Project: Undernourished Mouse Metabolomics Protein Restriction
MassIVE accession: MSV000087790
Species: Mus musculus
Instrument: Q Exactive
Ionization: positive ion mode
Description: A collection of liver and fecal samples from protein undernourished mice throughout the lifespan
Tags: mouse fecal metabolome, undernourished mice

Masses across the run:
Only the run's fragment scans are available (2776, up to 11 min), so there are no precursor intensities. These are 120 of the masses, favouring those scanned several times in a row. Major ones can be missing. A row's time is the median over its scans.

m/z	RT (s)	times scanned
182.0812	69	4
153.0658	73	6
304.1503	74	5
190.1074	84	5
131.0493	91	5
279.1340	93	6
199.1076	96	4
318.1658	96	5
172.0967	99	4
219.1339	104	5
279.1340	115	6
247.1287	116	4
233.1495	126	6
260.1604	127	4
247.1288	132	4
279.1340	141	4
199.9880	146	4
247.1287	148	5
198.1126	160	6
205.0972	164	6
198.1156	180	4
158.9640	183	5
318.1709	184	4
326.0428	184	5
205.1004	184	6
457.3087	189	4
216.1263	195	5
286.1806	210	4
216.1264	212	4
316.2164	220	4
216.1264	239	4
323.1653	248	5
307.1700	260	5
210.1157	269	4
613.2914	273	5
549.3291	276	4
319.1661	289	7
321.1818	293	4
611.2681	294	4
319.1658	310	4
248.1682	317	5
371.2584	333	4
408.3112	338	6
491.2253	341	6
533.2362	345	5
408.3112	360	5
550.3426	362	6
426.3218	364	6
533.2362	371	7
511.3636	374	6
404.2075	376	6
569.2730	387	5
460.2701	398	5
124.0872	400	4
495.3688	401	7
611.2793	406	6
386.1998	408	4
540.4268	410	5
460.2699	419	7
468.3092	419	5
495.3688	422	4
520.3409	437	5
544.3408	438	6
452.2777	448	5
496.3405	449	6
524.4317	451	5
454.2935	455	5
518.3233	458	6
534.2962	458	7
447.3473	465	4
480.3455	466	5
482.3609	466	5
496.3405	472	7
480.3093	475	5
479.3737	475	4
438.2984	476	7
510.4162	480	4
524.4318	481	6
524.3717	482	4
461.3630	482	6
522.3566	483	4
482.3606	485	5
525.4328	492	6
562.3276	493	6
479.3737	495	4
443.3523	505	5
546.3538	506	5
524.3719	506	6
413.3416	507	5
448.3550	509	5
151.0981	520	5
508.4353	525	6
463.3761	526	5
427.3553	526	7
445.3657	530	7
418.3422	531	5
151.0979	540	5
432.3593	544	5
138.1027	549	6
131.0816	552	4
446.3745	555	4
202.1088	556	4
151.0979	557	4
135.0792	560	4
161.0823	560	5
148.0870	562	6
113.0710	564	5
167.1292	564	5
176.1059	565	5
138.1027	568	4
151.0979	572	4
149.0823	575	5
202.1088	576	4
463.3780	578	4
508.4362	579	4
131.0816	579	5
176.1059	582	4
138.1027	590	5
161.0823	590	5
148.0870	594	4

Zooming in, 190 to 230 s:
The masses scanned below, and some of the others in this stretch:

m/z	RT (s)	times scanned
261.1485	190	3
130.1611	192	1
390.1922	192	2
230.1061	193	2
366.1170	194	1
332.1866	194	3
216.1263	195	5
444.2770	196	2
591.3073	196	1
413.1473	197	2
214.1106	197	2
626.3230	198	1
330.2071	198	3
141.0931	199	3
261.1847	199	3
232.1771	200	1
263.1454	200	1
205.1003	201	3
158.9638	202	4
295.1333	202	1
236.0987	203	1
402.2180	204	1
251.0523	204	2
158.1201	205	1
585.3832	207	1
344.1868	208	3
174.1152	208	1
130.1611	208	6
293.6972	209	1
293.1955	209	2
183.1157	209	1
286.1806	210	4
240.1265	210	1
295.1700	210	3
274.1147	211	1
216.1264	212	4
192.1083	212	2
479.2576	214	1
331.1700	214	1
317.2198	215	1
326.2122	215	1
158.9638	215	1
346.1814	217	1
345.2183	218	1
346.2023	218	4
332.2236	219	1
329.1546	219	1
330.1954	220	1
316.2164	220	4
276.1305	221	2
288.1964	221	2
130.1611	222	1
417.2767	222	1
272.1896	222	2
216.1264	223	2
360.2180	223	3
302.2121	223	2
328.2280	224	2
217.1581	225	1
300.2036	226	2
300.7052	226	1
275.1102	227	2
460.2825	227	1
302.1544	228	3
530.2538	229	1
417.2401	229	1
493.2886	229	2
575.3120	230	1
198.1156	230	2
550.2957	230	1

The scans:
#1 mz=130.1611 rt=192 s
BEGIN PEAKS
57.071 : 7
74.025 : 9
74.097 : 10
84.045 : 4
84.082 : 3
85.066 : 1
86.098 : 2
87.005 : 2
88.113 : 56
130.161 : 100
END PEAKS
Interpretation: Precursor loses C3H6 to 88.113, C4H8 to 74.097.

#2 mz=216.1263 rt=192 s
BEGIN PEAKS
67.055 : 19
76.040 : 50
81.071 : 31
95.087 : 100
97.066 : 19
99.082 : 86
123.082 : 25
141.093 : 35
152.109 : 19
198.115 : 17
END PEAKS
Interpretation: Precursor loses H2O to 198.115, CH2O2 + H2O to 152.109.

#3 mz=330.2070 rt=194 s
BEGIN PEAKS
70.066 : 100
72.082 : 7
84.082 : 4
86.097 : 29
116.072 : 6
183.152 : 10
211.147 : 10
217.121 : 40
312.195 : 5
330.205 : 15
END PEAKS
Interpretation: Best ion formula, uncertain: C20H28NO3+. This scan alone may not settle the call. Confidence 0.71.

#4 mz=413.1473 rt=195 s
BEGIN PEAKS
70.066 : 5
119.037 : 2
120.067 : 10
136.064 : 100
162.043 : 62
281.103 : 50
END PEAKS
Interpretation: Reads as metal adduct ion. Confidence 0.58.

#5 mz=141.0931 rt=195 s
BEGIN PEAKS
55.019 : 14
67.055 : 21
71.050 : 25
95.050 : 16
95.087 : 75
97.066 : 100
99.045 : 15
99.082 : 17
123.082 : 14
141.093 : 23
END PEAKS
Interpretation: Precursor loses C2H2O to 99.082, C3H6 to 99.045, CH2O2 to 95.087, C2H6O to 95.050.

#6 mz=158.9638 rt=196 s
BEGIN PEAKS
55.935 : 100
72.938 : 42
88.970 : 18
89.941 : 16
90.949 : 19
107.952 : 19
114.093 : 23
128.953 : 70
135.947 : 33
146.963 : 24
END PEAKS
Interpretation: Reads as salt cluster ion. Confidence 0.80.

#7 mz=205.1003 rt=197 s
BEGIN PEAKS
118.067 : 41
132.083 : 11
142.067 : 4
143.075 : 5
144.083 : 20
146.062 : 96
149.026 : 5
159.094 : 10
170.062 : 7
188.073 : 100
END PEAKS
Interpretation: Best ion formula, uncertain: C16H13+. Possibly formed in the source. Much of the strong signal is not assigned to this ion.

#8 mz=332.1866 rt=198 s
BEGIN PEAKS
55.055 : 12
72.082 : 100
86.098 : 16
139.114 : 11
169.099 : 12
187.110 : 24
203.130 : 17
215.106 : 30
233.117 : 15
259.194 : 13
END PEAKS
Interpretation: Best ion formula, uncertain: C19H26NO4+. Confidence 0.53.

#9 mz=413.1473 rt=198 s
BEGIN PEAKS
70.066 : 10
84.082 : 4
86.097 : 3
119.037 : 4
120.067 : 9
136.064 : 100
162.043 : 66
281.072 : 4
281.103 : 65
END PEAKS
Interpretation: Reads as metal adduct ion. Confidence 0.58.

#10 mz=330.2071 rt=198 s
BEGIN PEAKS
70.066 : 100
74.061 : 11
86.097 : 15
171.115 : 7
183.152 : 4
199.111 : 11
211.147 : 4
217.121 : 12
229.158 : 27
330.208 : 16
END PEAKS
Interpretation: Best ion formula, uncertain: C20H28NO3+. This scan alone may not settle the call. Confidence 0.72.

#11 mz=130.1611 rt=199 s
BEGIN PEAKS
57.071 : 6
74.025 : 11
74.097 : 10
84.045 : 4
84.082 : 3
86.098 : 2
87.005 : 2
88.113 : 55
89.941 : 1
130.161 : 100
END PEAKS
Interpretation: Precursor loses C3H6 to 88.113, C4H8 to 74.097.

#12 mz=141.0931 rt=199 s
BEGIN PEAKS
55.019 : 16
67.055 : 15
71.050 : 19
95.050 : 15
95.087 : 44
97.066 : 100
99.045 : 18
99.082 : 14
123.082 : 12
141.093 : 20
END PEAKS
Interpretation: Precursor loses C2H2O to 99.082, C3H6 to 99.045, CH2O2 to 95.087, C2H6O to 95.050.

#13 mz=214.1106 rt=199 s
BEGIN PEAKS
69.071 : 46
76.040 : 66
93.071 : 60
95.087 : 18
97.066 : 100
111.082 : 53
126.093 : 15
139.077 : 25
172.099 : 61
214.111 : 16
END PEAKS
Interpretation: Precursor loses C2H2O to 172.099, C2H5NO2 to 139.077.

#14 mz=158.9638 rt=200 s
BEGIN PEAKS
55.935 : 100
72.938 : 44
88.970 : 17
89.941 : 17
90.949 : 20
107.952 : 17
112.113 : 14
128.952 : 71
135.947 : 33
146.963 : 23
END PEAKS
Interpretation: Reads as salt cluster ion. Confidence 0.80.

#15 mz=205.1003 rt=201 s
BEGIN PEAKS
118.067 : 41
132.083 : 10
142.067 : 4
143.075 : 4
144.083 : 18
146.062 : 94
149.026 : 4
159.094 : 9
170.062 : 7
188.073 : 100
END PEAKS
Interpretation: Best ion formula, uncertain: C16H13+. Possibly formed in the source. Much of the strong signal is not assigned to this ion.

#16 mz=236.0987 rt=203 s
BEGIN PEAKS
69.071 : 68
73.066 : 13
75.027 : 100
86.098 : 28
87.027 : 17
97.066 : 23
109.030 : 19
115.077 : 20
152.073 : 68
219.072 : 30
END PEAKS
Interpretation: Precursor loses NH3 to 219.072.

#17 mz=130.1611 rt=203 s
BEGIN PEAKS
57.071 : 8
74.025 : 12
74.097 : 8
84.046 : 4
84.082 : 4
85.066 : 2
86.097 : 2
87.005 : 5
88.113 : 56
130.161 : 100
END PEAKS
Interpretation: Precursor loses C3H6 to 88.113, C4H8 to 74.097.

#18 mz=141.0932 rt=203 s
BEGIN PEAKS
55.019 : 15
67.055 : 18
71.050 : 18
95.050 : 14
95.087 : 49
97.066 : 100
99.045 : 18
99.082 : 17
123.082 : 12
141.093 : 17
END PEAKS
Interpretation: Precursor loses C2H2O to 99.082, C3H6 to 99.045, CH2O2 to 95.087, C2H6O to 95.050.

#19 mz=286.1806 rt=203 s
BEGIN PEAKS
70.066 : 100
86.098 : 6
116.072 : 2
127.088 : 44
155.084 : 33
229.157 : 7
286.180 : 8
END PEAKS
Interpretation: Best ion formula, uncertain: C18H24NO2+. This ion alone may not settle the call. Confidence 0.71.

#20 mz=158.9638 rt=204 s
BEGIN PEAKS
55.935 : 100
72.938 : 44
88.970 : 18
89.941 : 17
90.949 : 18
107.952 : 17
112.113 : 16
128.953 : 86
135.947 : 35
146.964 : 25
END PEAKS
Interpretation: Reads as salt cluster ion. Confidence 0.80.

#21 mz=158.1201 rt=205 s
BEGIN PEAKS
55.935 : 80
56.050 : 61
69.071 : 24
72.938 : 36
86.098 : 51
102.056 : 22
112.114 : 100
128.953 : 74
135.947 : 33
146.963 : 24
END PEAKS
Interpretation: Precursor loses CH2O2 to 112.114, C4H8 to 102.056.

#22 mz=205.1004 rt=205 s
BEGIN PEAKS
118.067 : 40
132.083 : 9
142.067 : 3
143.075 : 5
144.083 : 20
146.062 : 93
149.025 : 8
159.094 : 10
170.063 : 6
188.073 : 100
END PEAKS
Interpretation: Best ion formula, uncertain: C16H13+. Possibly formed in the source. Much of the strong signal is not assigned to this ion.

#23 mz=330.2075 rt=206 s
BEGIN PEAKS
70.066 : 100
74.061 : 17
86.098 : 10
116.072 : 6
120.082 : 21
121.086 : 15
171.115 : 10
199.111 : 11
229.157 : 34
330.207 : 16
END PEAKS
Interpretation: Best ion formula, uncertain: C20H28NO3+. Confidence 0.73.

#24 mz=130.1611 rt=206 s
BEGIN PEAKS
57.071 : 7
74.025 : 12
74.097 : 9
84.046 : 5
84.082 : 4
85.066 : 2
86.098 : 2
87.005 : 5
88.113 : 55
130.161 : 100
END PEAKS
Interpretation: Precursor loses C3H6 to 88.113, C4H8 to 74.097.

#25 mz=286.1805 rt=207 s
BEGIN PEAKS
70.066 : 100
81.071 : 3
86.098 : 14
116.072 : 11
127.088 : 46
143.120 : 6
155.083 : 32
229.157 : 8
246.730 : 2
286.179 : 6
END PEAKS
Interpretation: Best ion formula, uncertain: C18H24NO2+. This ion alone may not settle the call.

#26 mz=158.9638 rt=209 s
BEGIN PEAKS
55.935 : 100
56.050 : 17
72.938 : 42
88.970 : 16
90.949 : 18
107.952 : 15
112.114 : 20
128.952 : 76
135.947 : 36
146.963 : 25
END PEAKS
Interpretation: Reads as salt cluster ion. Confidence 0.80.

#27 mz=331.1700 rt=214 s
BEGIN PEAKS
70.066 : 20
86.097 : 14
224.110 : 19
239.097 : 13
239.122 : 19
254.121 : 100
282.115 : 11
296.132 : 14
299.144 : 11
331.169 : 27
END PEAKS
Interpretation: Candidate ion formulas, none certain: C15H27N2O4S+ 0.31. Precursor loses CH4O to 299.144, H2O + NH3 to 296.132.

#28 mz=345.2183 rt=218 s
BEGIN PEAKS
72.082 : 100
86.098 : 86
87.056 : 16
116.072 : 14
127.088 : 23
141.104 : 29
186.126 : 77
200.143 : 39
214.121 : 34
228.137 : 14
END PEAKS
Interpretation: Best ion formula, uncertain: C20H29N2O3+. This scan alone may not settle the call.

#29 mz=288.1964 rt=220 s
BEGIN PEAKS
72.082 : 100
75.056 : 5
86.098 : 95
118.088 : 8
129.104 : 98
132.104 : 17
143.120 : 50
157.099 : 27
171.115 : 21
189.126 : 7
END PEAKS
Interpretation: Best ion formula, uncertain: C18H26NO2+. This spectrum alone may not be enough to confirm it. Much of the strong signal is not assigned to this ion.

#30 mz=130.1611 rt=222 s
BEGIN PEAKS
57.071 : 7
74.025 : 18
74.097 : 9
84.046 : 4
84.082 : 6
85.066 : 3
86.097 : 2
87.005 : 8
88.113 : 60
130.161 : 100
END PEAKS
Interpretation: Precursor loses C3H6 to 88.113, C4H8 to 74.097.

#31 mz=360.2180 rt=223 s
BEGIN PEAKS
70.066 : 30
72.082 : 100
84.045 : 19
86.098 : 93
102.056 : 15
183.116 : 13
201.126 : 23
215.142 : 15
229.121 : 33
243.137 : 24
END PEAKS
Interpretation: Best ion formula, uncertain: C21H30NO4+. This spectrum alone may not be enough to confirm it.

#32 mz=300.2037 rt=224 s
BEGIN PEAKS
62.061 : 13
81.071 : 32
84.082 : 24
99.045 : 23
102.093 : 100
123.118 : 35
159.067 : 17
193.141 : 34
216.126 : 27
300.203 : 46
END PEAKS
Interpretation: Best ion formula, uncertain: C12H30NO7+. This scan alone may not settle the call.

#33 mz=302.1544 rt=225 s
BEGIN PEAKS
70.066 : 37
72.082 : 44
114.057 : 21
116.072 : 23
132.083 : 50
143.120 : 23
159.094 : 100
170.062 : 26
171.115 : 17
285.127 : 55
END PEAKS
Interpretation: Best ion formula, uncertain: C13H24N3O3S+. This ion alone may not settle the call.

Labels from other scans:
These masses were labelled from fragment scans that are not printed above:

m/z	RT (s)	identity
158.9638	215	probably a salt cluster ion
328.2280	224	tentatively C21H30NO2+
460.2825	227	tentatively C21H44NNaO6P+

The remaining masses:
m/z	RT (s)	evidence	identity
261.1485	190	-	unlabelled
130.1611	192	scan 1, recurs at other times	unlabelled (perhaps background, or a peak's tail)
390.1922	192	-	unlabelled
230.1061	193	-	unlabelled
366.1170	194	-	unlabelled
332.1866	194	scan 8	tentatively C19H26NO4+
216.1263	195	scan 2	unlabelled
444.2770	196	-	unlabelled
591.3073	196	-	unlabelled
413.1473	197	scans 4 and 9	probably a metal adduct ion
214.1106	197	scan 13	unlabelled
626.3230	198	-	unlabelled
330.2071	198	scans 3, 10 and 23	tentatively C20H28NO3+
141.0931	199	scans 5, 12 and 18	unlabelled
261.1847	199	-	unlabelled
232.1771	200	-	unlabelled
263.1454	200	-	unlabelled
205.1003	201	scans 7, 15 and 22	tentatively C16H13+ (the spectrum may be mixed)
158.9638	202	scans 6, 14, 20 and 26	probably a salt cluster ion
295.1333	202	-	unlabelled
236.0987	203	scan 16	unlabelled
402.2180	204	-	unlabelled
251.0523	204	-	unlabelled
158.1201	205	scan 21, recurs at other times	unlabelled (perhaps background, or a peak's tail)
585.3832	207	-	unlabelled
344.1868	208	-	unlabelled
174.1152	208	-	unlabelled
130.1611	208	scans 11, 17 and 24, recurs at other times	unlabelled (perhaps background, or a peak's tail)
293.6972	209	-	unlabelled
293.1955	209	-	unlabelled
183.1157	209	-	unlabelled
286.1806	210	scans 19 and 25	tentatively C18H24NO2+
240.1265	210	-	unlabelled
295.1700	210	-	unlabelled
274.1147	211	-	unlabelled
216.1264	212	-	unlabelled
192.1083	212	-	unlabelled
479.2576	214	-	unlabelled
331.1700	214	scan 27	unlabelled
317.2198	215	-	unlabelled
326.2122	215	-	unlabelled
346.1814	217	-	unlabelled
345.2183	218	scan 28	tentatively C20H29N2O3+
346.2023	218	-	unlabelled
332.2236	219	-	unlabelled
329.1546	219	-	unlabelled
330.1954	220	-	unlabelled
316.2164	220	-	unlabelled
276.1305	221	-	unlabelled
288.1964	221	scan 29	tentatively C18H26NO2+ (the spectrum may be mixed)
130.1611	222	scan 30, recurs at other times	unlabelled (perhaps background, or a peak's tail)
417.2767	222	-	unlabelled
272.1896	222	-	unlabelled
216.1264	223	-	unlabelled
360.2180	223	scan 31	tentatively C21H30NO4+
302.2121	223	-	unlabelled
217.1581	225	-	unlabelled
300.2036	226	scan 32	tentatively C12H30NO7+
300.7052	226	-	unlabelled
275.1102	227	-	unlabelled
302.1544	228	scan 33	tentatively C13H24N3O3S+
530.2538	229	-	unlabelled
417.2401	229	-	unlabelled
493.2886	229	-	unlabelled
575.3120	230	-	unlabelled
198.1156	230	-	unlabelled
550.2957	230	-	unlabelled